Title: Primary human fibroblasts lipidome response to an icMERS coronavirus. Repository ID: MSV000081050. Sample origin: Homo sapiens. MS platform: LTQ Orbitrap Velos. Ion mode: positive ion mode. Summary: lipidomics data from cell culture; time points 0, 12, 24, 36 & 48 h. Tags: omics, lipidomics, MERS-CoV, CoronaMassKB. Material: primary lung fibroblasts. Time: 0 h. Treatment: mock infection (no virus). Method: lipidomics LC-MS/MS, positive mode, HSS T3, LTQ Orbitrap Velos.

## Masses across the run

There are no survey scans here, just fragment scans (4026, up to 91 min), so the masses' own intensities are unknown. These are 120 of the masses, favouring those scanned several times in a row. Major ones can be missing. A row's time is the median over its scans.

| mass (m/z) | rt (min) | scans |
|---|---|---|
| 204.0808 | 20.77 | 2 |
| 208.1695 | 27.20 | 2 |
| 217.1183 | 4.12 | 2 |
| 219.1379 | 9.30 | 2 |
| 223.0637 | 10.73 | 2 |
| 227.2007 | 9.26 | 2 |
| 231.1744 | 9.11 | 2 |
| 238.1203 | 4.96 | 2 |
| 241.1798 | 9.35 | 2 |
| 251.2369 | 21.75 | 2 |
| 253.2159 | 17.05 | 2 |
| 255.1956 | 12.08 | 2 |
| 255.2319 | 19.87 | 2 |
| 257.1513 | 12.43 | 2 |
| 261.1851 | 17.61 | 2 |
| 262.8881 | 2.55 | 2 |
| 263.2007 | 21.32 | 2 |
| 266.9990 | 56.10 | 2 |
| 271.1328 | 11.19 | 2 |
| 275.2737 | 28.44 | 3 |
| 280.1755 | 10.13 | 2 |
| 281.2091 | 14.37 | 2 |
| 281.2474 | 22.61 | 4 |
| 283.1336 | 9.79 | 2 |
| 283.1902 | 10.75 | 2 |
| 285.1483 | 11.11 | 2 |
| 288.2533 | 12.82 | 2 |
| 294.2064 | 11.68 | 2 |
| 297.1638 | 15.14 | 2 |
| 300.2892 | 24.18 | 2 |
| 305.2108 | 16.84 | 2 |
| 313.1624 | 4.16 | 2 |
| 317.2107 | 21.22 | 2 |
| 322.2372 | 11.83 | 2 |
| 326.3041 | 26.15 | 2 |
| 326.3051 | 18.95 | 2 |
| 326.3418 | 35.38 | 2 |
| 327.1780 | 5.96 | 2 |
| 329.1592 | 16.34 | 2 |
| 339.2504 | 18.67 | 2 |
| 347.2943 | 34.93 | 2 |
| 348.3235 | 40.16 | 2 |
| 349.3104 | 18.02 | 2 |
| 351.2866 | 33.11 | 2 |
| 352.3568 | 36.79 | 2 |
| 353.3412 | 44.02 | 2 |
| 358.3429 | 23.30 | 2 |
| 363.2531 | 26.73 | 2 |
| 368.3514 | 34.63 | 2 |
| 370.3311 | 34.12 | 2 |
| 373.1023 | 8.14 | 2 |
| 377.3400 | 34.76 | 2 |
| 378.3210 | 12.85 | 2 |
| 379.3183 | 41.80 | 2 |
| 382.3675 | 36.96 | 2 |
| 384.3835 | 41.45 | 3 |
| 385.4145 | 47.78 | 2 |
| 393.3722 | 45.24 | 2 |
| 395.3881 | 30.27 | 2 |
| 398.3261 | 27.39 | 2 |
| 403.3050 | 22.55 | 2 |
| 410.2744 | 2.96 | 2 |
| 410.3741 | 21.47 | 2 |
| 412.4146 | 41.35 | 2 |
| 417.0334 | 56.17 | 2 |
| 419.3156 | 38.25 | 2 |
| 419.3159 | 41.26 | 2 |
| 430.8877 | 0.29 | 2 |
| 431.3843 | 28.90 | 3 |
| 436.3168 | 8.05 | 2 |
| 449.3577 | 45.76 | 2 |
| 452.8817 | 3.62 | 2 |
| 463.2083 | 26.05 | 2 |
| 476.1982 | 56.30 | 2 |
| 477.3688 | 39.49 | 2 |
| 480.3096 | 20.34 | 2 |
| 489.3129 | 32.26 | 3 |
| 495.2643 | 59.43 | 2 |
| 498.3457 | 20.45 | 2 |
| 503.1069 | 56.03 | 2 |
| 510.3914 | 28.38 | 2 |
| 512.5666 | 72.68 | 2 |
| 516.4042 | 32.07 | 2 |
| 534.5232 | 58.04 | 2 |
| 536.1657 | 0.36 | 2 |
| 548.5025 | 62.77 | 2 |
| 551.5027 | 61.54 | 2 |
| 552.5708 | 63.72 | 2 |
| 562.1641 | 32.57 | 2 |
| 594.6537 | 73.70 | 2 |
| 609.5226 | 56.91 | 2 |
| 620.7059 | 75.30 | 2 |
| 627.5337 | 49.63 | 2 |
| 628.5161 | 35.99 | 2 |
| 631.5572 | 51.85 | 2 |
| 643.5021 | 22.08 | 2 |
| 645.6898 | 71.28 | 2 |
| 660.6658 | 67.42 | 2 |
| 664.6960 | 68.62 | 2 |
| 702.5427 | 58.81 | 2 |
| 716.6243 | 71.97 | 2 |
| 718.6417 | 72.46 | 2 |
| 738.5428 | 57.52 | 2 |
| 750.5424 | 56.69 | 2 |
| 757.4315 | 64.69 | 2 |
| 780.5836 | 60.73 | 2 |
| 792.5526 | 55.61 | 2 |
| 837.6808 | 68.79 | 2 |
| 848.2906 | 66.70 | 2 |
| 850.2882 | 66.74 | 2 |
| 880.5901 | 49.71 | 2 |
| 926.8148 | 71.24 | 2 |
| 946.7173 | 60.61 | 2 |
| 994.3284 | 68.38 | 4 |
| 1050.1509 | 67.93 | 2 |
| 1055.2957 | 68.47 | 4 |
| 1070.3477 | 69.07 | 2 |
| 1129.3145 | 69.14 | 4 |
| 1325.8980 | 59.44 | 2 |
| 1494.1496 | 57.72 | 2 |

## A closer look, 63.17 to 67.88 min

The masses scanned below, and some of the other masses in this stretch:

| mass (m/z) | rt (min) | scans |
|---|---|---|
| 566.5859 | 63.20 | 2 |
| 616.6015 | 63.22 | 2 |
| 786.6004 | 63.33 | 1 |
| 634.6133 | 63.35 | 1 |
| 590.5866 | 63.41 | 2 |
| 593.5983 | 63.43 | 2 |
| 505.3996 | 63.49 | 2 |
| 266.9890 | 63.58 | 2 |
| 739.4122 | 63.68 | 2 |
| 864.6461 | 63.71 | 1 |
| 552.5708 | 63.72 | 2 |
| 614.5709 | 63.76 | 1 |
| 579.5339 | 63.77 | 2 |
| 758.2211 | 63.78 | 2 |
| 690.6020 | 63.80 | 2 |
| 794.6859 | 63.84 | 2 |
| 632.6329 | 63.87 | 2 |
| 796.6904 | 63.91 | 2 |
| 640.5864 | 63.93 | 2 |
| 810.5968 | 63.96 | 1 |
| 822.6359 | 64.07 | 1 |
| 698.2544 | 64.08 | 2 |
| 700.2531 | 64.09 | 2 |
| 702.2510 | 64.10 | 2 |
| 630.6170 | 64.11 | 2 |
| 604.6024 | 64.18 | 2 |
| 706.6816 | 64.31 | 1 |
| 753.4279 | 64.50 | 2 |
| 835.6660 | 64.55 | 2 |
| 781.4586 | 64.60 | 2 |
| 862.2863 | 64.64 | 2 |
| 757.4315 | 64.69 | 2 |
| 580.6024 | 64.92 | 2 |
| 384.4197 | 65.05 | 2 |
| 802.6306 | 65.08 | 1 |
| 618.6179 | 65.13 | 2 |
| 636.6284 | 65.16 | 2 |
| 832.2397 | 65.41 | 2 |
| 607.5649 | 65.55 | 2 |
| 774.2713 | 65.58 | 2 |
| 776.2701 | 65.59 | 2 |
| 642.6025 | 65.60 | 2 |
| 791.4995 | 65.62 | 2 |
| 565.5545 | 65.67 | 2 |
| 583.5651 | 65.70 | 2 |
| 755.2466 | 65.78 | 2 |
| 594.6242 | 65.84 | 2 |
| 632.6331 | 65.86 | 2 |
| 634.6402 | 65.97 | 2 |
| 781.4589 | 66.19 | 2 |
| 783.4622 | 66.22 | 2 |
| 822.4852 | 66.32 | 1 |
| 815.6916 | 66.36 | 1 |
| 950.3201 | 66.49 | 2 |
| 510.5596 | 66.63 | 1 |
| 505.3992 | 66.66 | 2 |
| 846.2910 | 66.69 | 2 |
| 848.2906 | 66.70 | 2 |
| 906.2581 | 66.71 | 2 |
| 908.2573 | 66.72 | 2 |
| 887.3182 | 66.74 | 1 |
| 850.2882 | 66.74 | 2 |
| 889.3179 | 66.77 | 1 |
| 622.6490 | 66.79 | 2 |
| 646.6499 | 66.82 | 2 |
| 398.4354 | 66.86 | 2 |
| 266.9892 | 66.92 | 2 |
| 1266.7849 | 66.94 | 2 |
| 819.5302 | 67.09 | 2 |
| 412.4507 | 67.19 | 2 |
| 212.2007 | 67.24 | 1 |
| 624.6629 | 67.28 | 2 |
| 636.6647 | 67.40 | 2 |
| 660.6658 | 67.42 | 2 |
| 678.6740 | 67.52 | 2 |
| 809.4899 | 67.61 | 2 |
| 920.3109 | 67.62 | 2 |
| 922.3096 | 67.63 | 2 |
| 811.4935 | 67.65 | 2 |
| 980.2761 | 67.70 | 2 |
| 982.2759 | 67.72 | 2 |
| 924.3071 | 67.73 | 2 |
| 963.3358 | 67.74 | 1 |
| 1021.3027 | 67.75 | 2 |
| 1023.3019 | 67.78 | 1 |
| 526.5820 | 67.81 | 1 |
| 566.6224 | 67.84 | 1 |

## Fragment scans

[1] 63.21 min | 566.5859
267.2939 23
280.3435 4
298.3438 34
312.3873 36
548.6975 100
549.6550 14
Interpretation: Composition C37H76NO2+; not identified further. This scan alone may not settle the call. Much of the strong signal is not assigned to this ion.

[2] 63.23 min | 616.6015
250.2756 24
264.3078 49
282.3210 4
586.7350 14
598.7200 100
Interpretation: Composition C41H78NO2+; not identified further. This scan alone may not settle the call. Much of the strong signal is not assigned to this ion.

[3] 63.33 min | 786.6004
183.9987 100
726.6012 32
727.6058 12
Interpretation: Best ion formula, uncertain: C44H85NO8P+. This scan alone may not settle the call.

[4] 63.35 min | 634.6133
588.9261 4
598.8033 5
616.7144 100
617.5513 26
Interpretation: Composition C41H80NO3+; not identified further. This scan alone may not settle the call. Much of the strong signal is not assigned to this ion.

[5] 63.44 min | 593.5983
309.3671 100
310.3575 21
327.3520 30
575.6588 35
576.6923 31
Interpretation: Composition C38H77N2O2+; not identified further. This scan alone may not settle the call. Much of the strong signal is not assigned to this ion.

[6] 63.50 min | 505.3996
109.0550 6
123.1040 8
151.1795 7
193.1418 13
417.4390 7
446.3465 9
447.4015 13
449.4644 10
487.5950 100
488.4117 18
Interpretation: Best ion formula, uncertain: C30H53N2O4+. This scan alone may not settle the call.

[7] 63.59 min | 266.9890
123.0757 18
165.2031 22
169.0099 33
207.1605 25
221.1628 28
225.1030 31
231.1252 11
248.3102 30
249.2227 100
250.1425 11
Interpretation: Likely inorganic or metal-containing ion. This scan alone may not settle the call. (p = 0.78)

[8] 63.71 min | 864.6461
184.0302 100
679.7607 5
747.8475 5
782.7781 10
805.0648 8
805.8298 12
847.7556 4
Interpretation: Tentatively the lipid PC 42:5 (C50H90NO8P, [M+H]+). (p = 0.64)

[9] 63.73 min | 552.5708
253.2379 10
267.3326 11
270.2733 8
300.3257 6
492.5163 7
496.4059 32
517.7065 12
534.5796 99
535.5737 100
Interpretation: Composition C36H74NO2+; not identified further. This scan alone may not settle the call.

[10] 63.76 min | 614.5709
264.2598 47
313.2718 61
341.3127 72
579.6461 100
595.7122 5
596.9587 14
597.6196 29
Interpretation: Composition C37H76NO5+; not identified further. Much of the strong signal is not assigned to this ion.

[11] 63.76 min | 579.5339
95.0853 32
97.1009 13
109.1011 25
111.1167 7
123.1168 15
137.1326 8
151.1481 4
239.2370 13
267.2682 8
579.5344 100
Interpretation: Fragment formulas: 123.1168 C9H15+, 109.1011 C8H13+, 95.0853 C7H11+. Composition C37H71O4+; not identified further. (p = 1.00) Likely class: Glycerolipids.

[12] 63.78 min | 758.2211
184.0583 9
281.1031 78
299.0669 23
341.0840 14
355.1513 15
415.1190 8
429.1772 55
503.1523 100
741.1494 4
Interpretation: Likely siloxane background ion. This scan alone may not settle the call. (p = 0.93)

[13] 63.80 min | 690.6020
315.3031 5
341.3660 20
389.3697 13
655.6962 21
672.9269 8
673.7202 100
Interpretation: Composition C43H80NO5+; not identified further. This scan alone may not settle the call. Much of the strong signal is not assigned to this ion.

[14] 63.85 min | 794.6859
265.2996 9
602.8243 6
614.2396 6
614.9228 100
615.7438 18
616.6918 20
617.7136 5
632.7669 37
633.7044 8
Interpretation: Composition C48H92NO7+; not identified further. This scan alone may not settle the call. Much of the strong signal is not assigned to this ion.

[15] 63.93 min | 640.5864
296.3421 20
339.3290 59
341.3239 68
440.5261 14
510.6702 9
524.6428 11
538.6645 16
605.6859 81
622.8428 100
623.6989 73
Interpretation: Best ion formula, uncertain: C39H78NO5+. Much of the strong signal is not assigned to this ion.

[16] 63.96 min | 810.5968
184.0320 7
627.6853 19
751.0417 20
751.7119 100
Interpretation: Best ion formula, uncertain: C46H85NO8P+. This scan alone may not settle the call. Much of the strong signal is not assigned to this ion.

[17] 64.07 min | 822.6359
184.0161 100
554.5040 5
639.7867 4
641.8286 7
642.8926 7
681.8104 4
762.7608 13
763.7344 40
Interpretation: Tentatively the lipid PC 40:3 (C48H90NO8P, [M+H-H2O]+). (p = 0.51)

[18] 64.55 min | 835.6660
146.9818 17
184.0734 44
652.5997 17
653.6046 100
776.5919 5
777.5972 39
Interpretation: Fragments: 776.5919 C44H84NNaO6P+, 146.9818 C2H5NaO4P+. Composition C47H93N2NaO6P+; not identified further. (p = 0.98)

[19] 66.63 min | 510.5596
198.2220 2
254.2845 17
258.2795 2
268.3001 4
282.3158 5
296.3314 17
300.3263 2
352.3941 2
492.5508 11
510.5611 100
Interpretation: Ion C34H72NO+, likely [M+H]+ of C34H71NO; structure open. (p = 0.96)

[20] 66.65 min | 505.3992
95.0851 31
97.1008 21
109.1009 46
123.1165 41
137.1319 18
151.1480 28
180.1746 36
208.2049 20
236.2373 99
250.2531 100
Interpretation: Best ion formula, uncertain: C30H53N2O4+. This scan alone may not settle the call. (p = 0.74)

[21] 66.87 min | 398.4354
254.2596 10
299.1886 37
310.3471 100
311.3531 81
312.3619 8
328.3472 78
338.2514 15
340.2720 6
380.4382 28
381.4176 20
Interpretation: Assigned ions: 312.3619 C21H46N+, 310.3471 C21H44N+. Best ion formula, uncertain: C26H56NO+. (p = 0.82)

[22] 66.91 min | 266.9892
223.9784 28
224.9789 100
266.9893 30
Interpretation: Likely inorganic or metal-containing ion. (p = 0.80)

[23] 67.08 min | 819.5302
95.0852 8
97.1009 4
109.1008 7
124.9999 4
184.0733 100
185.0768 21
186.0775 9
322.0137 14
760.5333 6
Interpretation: Fragments with one fitting formula: 109.1008 C8H13+, 95.0852 C7H11+.

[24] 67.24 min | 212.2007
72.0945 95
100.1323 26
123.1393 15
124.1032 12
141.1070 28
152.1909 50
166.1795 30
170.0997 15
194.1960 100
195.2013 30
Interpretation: Best ion formula, uncertain: C13H26NO+. Much of the strong signal is not assigned to this ion.

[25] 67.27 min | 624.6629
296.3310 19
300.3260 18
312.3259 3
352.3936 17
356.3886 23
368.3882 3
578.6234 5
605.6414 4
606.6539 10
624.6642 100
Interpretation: Assigned product ions: 606.6539 C41H84NO+, 578.6234 C39H80NO+, 356.3886 C23H50NO+, 352.3936 C24H50N+, 300.3260 C19H42NO+, 296.3310 C20H42N+. Formula only (level 4): C41H85NO2, [M+H]+.

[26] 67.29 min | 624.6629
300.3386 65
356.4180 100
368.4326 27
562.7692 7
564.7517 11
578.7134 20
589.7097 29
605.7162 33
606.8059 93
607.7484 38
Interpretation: Likely inorganic or metal-containing ion. (p = 0.65)

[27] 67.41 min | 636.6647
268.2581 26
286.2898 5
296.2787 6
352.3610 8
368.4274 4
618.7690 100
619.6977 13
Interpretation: Best ion formula, uncertain: C42H86NO2+. Much of the strong signal is not assigned to this ion.

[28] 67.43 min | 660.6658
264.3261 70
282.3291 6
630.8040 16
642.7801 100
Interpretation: Composition C44H86NO2+; not identified further. This scan alone may not settle the call. Much of the strong signal is not assigned to this ion.

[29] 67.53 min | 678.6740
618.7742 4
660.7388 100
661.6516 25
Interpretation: Best ion formula, uncertain: C44H88NO3+. This scan alone may not settle the call.

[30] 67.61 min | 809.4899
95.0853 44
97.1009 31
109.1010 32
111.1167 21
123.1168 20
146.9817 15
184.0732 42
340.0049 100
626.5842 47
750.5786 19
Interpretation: Fragments with one fitting formula: 123.1168 C9H15+, 111.1167 C8H15+, 109.1010 C8H13+, 97.1009 C7H13+, 95.0853 C7H11+.

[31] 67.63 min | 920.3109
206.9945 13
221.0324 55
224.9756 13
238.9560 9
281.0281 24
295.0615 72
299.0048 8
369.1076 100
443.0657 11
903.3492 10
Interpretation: Likely siloxane background ion. This scan alone may not settle the call. (p = 0.93)

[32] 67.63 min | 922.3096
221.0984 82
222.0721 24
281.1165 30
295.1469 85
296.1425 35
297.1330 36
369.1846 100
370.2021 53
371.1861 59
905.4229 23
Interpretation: Likely siloxane background ion. This scan alone may not settle the call. (p = 0.93)

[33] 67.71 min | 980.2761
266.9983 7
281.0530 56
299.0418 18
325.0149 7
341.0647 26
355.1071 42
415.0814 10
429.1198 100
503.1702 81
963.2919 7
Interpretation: Likely siloxane background ion. This scan alone may not settle the call. (p = 0.93)

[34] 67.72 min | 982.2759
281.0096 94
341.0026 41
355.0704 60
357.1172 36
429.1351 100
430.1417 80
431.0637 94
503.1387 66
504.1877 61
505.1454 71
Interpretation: Likely siloxane background ion. This scan alone may not settle the call. (p = 0.93)

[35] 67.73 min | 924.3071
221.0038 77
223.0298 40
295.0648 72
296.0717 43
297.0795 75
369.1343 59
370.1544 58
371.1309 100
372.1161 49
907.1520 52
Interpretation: Likely siloxane background ion. This scan alone may not settle the call. (p = 0.93)

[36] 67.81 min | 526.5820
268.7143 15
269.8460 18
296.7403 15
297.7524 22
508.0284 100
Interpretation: Likely inorganic or metal-containing ion. (p = 0.65)

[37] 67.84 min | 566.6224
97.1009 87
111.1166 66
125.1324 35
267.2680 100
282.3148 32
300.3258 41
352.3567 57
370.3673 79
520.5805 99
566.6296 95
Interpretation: Fragment formulas: 520.5805 C36H74N+, 300.3258 C19H42NO+, 267.2680 C18H35O+, 125.1324 C9H17+, 111.1166 C8H15+, 97.1009 C7H13+. Ion C38H80NO+, likely [M+H]+ of C38H79NO; structure open. (p = 0.74).
Chance of each structure for C38H79NO [M+H]+:
CCCCCCCCCCCCCCCCCCC[NH+]([O-])CCCCCCCCCCCCCCCCCCC (in silico), p=0.11
none of these, p=0.89

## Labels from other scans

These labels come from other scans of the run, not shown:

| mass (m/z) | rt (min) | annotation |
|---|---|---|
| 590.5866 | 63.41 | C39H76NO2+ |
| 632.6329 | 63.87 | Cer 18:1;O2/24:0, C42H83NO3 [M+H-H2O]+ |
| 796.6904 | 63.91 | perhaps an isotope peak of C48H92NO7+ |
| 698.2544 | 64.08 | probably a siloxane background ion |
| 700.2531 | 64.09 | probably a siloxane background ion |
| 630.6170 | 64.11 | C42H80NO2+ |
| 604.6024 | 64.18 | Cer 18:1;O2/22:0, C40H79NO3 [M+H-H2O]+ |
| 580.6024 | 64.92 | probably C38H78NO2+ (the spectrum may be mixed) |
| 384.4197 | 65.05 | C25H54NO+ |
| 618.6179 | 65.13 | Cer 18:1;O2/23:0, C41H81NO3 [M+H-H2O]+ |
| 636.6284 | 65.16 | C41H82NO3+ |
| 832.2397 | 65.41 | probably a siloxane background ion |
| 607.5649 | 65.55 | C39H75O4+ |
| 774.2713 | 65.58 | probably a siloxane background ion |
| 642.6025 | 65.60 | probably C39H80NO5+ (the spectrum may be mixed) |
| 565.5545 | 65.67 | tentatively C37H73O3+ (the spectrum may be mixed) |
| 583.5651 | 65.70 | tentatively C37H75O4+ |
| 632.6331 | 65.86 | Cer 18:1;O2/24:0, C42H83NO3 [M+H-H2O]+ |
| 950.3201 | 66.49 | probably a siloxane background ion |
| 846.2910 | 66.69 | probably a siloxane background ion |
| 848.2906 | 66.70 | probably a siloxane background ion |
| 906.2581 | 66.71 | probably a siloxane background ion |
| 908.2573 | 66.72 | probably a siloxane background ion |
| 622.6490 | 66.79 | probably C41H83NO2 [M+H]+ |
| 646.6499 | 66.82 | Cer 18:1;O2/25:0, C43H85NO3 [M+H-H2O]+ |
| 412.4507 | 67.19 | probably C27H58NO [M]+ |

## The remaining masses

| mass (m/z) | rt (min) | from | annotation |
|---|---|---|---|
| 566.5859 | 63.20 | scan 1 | probably C37H76NO2+ (the spectrum may be mixed) |
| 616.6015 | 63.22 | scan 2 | probably C41H78NO2+ (the spectrum may be mixed) |
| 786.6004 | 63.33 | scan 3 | tentatively C44H85NO8P+ |
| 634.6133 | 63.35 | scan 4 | probably C41H80NO3+ (the spectrum may be mixed) |
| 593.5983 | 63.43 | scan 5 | probably C38H77N2O2+ (the spectrum may be mixed) |
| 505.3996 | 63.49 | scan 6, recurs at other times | tentatively C30H53N2O4+ (perhaps background, or a peak's tail) |
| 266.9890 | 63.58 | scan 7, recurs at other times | probably an inorganic or metal-containing ion (perhaps background, or a peak's tail) |
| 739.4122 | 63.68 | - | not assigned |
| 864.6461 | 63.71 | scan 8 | tentatively PC 42:5, C50H90NO8P [M+H]+ |
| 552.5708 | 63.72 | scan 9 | probably C36H74NO2+ |
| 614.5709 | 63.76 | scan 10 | probably C37H76NO5+ (the spectrum may be mixed) |
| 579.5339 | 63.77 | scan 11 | C37H71O4+ |
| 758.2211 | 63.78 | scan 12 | probably a siloxane background ion |
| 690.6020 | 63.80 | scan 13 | probably C43H80NO5+ (the spectrum may be mixed) |
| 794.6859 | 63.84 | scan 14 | probably C48H92NO7+ (the spectrum may be mixed) |
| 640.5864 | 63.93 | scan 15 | tentatively C39H78NO5+ (the spectrum may be mixed) |
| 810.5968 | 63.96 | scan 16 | tentatively C46H85NO8P+ (the spectrum may be mixed) |
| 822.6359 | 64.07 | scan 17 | tentatively PC 40:3, C48H90NO8P [M+H-H2O]+ |
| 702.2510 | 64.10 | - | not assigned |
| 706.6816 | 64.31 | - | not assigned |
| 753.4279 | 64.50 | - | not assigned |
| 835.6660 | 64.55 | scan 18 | C47H93N2NaO6P+ |
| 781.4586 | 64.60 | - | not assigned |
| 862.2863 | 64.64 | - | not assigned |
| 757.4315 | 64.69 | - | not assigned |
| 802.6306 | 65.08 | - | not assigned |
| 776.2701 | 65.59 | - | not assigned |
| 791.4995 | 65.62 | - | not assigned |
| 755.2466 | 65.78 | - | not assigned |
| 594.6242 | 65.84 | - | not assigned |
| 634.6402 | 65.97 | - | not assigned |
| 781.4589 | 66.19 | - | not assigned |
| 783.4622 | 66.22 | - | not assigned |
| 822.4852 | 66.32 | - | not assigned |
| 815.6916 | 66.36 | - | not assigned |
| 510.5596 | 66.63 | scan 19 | probably C34H71NO [M+H]+ |
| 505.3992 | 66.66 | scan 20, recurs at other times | tentatively C30H53N2O4+ (perhaps background, or a peak's tail) |
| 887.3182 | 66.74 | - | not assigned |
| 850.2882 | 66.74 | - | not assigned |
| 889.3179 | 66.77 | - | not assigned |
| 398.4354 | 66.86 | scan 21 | tentatively C26H56NO+ |
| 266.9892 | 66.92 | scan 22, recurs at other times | probably an inorganic or metal-containing ion (perhaps background, or a peak's tail) |
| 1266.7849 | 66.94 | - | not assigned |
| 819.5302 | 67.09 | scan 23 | not assigned |
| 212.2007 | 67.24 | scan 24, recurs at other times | tentatively C13H26NO+ (the spectrum may be mixed) (perhaps background, or a peak's tail) |
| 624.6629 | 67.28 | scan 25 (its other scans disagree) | probably C41H85NO2 [M+H]+ |
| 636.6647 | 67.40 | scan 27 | tentatively C42H86NO2+ (the spectrum may be mixed) |
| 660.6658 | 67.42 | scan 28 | probably C44H86NO2+ (the spectrum may be mixed) |
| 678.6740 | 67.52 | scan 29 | tentatively C44H88NO3+ |
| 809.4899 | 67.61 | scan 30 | not assigned |
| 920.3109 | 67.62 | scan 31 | probably a siloxane background ion |
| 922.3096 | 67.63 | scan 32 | probably a siloxane background ion |
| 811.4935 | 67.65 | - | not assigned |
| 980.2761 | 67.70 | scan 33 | probably a siloxane background ion |
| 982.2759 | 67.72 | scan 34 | probably a siloxane background ion |
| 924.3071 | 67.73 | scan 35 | probably a siloxane background ion |
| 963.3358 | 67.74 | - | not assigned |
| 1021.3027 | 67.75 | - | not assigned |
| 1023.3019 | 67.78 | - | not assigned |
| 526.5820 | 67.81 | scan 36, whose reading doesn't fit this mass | not assigned |
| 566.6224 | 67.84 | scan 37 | probably C38H79NO [M+H]+ |